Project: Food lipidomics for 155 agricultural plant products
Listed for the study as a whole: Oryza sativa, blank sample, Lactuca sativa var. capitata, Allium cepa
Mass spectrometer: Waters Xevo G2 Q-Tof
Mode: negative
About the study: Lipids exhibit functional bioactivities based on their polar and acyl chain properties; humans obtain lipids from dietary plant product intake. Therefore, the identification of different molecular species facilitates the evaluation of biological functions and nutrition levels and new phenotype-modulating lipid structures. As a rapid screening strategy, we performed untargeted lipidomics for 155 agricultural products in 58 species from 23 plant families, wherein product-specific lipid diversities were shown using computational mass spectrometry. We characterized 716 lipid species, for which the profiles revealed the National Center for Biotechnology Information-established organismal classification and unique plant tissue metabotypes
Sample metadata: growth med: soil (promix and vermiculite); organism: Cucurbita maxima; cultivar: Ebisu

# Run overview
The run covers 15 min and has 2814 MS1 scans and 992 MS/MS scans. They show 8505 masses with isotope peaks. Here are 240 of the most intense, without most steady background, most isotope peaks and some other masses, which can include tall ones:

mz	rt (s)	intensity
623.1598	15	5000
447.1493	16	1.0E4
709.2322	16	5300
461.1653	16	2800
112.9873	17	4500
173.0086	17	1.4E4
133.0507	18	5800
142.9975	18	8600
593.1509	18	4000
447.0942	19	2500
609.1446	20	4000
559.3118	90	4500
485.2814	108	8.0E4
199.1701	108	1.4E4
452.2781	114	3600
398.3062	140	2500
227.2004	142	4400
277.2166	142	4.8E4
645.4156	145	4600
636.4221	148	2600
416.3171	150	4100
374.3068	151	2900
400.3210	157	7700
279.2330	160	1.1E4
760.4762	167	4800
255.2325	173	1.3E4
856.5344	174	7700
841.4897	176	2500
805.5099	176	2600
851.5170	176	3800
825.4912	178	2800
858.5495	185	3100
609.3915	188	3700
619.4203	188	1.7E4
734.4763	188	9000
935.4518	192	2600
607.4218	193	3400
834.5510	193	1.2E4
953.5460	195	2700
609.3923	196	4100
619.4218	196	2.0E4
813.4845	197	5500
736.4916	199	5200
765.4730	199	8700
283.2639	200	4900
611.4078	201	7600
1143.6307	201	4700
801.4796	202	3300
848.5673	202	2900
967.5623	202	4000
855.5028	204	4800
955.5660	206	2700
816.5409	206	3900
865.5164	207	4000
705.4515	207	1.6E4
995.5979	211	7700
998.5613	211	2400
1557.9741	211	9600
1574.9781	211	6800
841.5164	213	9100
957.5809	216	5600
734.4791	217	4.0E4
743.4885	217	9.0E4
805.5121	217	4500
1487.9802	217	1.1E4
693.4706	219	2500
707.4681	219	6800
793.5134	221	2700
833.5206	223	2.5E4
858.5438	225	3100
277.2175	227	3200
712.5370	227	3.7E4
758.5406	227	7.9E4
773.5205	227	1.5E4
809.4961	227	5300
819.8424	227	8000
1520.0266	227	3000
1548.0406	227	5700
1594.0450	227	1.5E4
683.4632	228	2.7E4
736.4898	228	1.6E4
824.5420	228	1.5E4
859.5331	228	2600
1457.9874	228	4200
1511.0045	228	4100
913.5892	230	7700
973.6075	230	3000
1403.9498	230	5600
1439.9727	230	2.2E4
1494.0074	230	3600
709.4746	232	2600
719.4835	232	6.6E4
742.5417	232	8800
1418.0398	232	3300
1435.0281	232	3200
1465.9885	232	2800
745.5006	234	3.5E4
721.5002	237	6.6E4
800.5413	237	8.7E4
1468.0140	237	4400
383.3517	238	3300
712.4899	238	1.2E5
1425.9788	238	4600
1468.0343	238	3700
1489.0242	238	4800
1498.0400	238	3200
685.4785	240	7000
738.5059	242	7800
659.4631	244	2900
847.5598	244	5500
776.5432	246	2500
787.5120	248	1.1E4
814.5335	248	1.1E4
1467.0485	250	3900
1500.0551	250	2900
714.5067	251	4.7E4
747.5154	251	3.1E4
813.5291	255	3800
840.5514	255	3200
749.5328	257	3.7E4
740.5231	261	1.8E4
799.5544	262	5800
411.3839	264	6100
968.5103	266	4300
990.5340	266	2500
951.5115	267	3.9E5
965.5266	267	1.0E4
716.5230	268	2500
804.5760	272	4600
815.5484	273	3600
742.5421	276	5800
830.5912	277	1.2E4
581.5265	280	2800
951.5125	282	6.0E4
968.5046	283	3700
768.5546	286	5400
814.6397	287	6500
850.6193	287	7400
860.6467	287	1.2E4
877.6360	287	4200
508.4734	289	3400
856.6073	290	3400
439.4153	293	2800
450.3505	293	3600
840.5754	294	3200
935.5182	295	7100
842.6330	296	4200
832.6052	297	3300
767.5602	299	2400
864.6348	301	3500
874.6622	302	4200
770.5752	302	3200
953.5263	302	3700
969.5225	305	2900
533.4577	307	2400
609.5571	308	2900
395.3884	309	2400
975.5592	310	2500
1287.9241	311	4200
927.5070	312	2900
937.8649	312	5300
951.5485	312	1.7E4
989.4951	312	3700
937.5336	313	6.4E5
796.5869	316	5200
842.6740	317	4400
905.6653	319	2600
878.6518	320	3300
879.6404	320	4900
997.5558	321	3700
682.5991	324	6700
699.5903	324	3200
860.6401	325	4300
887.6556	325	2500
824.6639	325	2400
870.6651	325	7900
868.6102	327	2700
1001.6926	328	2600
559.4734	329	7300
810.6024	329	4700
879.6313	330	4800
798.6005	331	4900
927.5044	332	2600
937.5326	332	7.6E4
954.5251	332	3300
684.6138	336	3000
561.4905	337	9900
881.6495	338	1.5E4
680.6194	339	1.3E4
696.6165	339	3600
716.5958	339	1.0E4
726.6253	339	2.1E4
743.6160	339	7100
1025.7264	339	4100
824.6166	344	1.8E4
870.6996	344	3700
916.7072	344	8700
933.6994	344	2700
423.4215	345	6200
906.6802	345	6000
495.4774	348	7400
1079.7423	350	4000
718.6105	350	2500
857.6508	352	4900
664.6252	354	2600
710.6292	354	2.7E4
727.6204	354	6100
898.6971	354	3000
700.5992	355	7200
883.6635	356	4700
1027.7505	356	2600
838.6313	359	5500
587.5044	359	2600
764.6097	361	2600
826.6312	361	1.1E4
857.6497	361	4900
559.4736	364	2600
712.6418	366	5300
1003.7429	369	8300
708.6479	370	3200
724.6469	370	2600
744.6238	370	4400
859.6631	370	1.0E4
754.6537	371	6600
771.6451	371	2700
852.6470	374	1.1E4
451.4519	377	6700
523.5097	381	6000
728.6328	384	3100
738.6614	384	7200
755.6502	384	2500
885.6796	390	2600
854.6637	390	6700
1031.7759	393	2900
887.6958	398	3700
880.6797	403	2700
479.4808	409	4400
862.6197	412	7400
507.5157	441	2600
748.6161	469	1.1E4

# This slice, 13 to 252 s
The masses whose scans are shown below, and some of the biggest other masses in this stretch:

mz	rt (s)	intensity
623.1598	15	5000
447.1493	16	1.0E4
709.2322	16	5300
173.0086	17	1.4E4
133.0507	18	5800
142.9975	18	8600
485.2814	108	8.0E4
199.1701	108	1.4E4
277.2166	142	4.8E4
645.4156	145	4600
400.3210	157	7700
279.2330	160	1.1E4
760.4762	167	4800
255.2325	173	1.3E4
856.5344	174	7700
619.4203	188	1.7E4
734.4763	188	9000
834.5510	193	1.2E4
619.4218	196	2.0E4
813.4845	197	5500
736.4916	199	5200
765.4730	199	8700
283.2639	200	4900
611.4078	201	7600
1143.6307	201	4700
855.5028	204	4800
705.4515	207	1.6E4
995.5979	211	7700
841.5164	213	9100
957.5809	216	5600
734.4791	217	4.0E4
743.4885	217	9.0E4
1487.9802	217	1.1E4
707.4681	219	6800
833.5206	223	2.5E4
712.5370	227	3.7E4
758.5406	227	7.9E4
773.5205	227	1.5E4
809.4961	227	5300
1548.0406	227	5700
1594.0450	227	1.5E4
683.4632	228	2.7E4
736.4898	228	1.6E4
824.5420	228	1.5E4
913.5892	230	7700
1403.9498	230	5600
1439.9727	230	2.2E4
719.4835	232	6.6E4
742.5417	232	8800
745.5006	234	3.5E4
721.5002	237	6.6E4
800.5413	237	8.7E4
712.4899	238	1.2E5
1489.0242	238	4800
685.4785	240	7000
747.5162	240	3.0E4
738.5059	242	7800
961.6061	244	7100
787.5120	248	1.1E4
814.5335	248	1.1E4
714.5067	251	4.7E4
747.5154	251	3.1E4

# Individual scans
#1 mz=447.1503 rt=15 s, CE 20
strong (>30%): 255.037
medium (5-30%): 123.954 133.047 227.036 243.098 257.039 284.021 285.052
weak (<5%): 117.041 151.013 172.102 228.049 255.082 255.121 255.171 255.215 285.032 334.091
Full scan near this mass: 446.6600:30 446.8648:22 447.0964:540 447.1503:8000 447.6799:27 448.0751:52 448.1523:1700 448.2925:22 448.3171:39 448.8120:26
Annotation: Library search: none. Candidate ion formulas, none certain: C20H23N4O8- 0.24.

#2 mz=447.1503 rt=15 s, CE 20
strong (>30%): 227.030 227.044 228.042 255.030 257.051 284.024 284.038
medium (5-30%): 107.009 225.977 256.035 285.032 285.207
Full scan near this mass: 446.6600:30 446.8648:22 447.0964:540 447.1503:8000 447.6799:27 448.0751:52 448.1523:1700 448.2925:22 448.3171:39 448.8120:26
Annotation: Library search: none. Candidate ion formulas, none certain: C20H23N4O8- 0.27.

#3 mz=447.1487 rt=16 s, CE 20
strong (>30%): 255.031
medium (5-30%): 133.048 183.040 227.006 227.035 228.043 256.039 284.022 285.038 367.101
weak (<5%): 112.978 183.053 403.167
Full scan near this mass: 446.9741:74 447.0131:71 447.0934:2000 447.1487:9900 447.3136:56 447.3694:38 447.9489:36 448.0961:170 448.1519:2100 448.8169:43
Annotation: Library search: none. No formula scored well.

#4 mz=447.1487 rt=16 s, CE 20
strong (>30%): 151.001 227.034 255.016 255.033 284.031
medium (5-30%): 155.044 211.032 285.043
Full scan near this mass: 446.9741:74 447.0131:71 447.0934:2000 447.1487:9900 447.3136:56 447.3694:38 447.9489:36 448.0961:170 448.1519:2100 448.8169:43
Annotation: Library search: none. Candidate ion formulas, none certain: C24H23N4O3S- 0.11.

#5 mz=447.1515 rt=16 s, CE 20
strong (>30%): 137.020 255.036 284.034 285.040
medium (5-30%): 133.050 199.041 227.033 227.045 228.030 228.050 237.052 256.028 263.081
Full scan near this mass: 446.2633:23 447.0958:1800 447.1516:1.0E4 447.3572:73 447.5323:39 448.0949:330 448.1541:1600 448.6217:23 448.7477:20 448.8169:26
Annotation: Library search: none. Candidate ion formulas, none certain: C20H23N4O8- 0.30.

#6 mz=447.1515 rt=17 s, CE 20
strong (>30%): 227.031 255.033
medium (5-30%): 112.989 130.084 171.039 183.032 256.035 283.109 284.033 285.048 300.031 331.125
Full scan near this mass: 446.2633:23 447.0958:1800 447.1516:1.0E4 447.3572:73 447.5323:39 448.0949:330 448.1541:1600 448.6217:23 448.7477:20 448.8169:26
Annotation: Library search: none. Candidate ion formulas, none certain: C20H23N4O8- 0.23. By mass alone: 171.039 C6H7N2O4-.

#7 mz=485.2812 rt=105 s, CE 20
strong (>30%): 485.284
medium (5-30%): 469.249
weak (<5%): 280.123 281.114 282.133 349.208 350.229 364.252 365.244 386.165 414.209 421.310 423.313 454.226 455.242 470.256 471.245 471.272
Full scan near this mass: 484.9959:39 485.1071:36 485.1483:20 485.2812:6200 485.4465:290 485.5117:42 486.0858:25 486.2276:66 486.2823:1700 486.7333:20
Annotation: Best ion formula, uncertain: C29H42O4P-. Confidence 0.59.
Candidates for C29H43O4P [M-H]-, with the chance of each:
45% CC(C)(C)c1cc2c(c(C(C)(C)C)c1)OP(=O)(O)Oc1c(cc(C(C)(C)C)cc1C(C)(C)C)C2
55% something else
Assigned peaks:
469.249: C28H38O4P-
485.284: C29H42O4P- precursor

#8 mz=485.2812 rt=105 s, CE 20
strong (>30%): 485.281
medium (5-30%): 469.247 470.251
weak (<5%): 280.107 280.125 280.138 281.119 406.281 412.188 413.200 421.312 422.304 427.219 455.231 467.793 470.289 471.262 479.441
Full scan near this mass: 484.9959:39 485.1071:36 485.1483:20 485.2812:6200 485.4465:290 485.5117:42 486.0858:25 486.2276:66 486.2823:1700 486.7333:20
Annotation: [M-H]- of C29H43O4P; best candidate, uncertain: CC(C)(C)c1cc2c(c(C(C)(C)C)c1)OP(=O)(O)Oc1c(cc(C(C)(C)C)cc1C(C)(C)C)C2. This scan alone may not settle the call. Confidence 0.58.
Candidates for C29H43O4P [M-H]-, with the chance of each:
58% CC(C)(C)c1cc2c(c(C(C)(C)C)c1)OP(=O)(O)Oc1c(cc(C(C)(C)C)cc1C(C)(C)C)C2
42% something else
Assigned peaks:
455.231: C27H36O4P-
469.247: C28H38O4P-
471.262: C28H40O4P-
485.281: C29H42O4P- precursor

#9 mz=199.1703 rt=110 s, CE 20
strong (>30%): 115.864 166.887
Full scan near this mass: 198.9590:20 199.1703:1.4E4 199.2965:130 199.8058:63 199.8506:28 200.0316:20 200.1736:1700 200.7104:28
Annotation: Best ion formula, uncertain: C12H23O2-. This scan alone may not settle the call. Much of the strong signal is not assigned to this ion.

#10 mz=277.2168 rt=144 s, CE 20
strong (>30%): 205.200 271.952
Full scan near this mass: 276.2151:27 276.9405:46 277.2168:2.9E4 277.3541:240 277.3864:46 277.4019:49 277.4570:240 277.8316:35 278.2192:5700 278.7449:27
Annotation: Best ion formula, uncertain: C18H29O2-. This scan alone may not settle the call.

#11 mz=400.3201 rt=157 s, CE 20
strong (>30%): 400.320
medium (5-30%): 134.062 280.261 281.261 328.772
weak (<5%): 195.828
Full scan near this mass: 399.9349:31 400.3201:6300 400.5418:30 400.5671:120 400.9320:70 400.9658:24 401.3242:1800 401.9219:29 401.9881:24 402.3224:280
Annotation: Best ion formula, uncertain: C26H42NO2-. This ion alone may not settle the call.

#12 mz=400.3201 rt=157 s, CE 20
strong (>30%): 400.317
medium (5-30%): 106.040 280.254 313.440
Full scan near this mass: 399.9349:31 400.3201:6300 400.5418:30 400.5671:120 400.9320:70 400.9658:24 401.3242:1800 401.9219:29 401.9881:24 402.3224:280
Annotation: Best ion formula, uncertain: C26H42NO2-. This ion alone may not settle the call.

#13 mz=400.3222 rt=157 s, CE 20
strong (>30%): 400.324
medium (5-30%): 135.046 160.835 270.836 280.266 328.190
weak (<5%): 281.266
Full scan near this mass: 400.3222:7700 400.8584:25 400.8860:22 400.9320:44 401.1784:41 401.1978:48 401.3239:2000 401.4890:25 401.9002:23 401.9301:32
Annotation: Best ion formula, uncertain: C26H42NO2-. This ion alone may not settle the call.

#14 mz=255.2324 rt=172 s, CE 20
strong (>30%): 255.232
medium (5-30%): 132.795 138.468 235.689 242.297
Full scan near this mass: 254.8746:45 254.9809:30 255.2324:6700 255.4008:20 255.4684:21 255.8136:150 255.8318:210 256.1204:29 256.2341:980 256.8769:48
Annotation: Ion formula C16H31O2-; adduct and structure open. This scan alone may not settle the call.

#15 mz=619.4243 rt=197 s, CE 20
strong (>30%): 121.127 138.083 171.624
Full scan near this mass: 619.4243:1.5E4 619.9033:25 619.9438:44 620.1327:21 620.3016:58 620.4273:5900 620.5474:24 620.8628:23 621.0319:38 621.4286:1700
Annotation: Ion formula C36H59O8-; adduct and structure open. This scan alone may not settle the call. Much of the strong signal is not assigned to this ion.

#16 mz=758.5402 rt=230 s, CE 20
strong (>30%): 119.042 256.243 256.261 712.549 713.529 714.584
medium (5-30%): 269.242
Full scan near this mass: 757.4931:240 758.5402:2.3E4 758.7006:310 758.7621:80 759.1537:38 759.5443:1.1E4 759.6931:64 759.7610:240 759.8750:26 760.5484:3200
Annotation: Ion formula C41H76NO11-; adduct and structure open. This scan alone may not settle the call. Much of the strong signal is not assigned to this ion.

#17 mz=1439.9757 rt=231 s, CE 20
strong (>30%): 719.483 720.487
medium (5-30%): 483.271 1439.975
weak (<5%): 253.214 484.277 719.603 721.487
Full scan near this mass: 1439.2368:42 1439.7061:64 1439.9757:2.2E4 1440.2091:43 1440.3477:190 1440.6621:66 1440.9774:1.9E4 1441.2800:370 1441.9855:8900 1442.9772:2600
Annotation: Ion formula C76H145O20P2-; adduct and structure open. This ion alone may not settle the call. Much of the strong signal is not assigned to this ion.

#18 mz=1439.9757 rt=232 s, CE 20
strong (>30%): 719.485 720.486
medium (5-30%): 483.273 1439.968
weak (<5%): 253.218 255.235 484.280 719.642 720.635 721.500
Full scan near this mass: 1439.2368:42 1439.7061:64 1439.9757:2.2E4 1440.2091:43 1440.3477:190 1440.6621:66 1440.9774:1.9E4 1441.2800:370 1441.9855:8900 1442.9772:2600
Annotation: Ion formula C76H145O20P2-; adduct and structure open. This ion alone may not settle the call. Much of the strong signal is not assigned to this ion.

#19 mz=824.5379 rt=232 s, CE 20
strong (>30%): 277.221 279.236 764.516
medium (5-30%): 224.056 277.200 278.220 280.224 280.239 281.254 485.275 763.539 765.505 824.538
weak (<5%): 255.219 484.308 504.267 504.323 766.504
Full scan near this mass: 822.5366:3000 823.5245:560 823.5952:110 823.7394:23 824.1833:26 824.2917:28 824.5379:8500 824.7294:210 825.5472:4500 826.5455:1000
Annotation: Ion formula C45H79NO10P-; adduct and structure open. This scan alone may not settle the call. Much of the strong signal is not assigned to this ion.

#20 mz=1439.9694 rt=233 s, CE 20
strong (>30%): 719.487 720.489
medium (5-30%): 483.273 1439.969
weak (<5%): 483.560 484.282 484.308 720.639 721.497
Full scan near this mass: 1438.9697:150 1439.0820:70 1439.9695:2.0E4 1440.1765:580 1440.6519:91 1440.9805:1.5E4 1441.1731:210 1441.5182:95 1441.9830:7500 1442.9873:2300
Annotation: Ion formula C76H145O20P2-; adduct and structure open. This ion alone may not settle the call. Much of the strong signal is not assigned to this ion.

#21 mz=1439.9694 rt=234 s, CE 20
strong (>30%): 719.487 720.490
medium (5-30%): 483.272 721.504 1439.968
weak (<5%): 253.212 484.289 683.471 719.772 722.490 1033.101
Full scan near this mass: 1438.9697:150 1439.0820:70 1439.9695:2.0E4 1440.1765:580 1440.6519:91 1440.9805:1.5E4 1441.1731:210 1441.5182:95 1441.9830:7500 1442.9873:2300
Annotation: Ion formula C76H145O20P2-; adduct and structure open. This ion alone may not settle the call. Much of the strong signal is not assigned to this ion.

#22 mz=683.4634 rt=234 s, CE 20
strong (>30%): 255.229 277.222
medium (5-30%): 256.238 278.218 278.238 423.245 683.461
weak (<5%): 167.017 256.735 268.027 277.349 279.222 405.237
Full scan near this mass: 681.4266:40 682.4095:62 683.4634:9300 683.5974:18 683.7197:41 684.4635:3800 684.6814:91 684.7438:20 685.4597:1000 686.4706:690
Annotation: Ion formula C38H68O8P-; adduct and structure open. This scan alone may not settle the call. Much of the strong signal is not assigned to this ion.

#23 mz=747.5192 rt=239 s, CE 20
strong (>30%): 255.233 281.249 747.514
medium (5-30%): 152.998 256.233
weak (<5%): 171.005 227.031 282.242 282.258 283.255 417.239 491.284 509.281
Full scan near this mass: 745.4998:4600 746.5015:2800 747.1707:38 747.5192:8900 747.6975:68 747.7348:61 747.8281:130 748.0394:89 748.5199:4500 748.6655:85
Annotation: Best ion formula, uncertain: C40H76O10P-.
Assigned peaks:
255.233: C16H31O2-
281.249: C18H33O2-
747.514: C40H76O10P- precursor

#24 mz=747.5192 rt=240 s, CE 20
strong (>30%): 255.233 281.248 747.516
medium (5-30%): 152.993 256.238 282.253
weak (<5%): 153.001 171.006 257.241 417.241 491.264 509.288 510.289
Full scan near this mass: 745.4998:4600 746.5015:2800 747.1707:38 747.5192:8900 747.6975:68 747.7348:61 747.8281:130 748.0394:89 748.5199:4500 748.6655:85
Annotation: Best ion formula, uncertain: C40H76O10P-.
Assigned peaks:
171.006: C3H8O6P-
255.233: C16H31O2-
281.248: C18H33O2-
509.288: C24H46O9P-
747.516: C40H76O10P- precursor

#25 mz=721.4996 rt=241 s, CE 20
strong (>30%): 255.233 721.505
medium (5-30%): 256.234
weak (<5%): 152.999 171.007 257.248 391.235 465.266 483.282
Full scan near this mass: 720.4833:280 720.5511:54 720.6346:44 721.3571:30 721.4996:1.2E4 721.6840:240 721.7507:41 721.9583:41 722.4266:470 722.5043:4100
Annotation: Best ion formula, uncertain: C38H74O10P-.
Assigned peaks:
255.233: C16H31O2-
257.248: C16H33O2-
721.505: C38H74O10P- precursor

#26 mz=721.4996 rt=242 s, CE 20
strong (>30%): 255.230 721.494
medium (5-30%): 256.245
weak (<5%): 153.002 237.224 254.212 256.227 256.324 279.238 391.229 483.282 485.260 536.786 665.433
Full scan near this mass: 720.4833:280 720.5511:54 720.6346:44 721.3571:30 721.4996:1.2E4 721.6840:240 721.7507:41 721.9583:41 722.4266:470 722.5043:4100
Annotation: Best ion formula, uncertain: C38H74O10P-.
Assigned peaks:
255.230: C16H31O2-
721.494: C38H74O10P- precursor

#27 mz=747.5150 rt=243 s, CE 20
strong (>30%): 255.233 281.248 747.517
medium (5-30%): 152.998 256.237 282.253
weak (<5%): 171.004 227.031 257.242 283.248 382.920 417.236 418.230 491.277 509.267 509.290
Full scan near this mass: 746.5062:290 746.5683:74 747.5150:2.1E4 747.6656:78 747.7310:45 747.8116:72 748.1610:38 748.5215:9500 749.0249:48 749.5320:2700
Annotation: Best ion formula, uncertain: C40H76O10P-.
Assigned peaks:
255.233: C16H31O2-
281.248: C18H33O2-
747.517: C40H76O10P- precursor

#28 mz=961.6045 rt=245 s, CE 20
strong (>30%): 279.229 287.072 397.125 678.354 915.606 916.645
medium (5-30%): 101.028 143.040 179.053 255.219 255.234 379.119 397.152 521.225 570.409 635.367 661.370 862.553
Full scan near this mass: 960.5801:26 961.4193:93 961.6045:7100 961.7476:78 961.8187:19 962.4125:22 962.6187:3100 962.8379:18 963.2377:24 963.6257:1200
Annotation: Tentatively the lipid PI 40:3 (C49H89O13P, [M+HCOO]-). Confidence 0.56.
Assigned peaks:
255.234: C16H31O2-
287.072: C19H11O3-
661.370: C33H58O11P-

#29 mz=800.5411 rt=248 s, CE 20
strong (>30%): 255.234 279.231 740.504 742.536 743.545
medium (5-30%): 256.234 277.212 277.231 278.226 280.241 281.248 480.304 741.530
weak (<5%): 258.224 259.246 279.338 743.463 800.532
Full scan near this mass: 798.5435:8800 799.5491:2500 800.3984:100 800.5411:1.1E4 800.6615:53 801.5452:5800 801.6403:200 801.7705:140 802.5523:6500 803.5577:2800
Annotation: Best ion formula, uncertain: C43H79NO10P-. Confidence 0.83.
Assigned peaks:
255.234: C16H31O2-
279.231: C18H31O2-
281.248: C18H33O2-
480.304: C23H47NO7P-
742.536: C41H77NO8P-

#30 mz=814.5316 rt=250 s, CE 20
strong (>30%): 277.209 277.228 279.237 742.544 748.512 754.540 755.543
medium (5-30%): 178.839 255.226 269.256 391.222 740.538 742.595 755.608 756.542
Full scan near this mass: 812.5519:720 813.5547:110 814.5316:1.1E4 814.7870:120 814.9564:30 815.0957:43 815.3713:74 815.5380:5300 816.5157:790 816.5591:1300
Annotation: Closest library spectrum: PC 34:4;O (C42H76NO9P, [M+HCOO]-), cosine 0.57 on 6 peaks; too weak to name it. No formula scored well. Precursor loses C2H2O3 to 740.538.

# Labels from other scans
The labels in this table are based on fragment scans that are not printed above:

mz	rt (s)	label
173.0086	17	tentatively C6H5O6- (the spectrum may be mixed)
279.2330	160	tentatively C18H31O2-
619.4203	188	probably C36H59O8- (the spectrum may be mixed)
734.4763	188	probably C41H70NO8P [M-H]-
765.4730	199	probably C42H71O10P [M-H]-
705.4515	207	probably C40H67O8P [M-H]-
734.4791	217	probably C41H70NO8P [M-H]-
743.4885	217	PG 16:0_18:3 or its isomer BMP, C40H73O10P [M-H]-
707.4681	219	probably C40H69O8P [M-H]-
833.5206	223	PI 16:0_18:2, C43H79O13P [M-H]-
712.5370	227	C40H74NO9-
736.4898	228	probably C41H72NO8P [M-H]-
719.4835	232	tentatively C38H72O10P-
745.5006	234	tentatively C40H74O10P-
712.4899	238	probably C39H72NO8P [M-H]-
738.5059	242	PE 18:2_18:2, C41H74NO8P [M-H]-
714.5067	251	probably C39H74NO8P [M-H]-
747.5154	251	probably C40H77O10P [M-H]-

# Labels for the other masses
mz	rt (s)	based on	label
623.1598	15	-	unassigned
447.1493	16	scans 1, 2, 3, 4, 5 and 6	unassigned
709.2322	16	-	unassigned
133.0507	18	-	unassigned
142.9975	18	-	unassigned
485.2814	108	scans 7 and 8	tentatively CC(C)(C)c1cc2c(c(C(C)(C)C)c1)OP(=O)(O)Oc1c(cc(C(C)(C)C)cc1C(C)(C)C)C2, C29H43O4P [M-H]-, usually a lab contaminant
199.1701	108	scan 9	tentatively C12H23O2- (the spectrum may be mixed)
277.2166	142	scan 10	tentatively C18H29O2-
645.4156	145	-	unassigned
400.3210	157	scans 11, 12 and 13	tentatively C26H42NO2-
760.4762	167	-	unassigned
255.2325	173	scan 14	probably C16H31O2-
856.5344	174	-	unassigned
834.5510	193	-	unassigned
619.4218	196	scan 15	probably C36H59O8- (the spectrum may be mixed)
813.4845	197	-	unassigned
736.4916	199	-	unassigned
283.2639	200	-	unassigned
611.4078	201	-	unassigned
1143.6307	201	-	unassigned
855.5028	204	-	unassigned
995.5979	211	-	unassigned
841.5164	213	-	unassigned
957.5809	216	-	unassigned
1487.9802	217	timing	probably [2M-H]- of the molecule that gives 743.4885 (PG 16:0_18:3 or its isomer BMP)
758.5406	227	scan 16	probably C41H76NO11- (the spectrum may be mixed)
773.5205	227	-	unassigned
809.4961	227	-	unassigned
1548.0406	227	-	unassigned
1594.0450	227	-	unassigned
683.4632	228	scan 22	probably C38H68O8P- (the spectrum may be mixed)
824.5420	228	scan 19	probably C45H79NO10P- (the spectrum may be mixed)
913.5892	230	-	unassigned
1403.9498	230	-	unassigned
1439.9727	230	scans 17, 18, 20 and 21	probably C76H145O20P2- (the spectrum may be mixed)
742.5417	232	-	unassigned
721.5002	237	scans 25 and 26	tentatively C38H74O10P-
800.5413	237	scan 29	tentatively C43H79NO10P-
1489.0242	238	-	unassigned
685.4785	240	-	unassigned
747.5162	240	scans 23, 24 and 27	tentatively C40H76O10P-
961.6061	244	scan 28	tentatively PI 40:3, C49H89O13P [M+HCOO]-
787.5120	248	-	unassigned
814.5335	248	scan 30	unassigned

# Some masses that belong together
- At 217 s, 2 masses probably come from one molecule, PG 16:0_18:3 or its isomer BMP (C40H73O10P): 743.4885 [M-H]- and 1487.9802 [2M-H]-.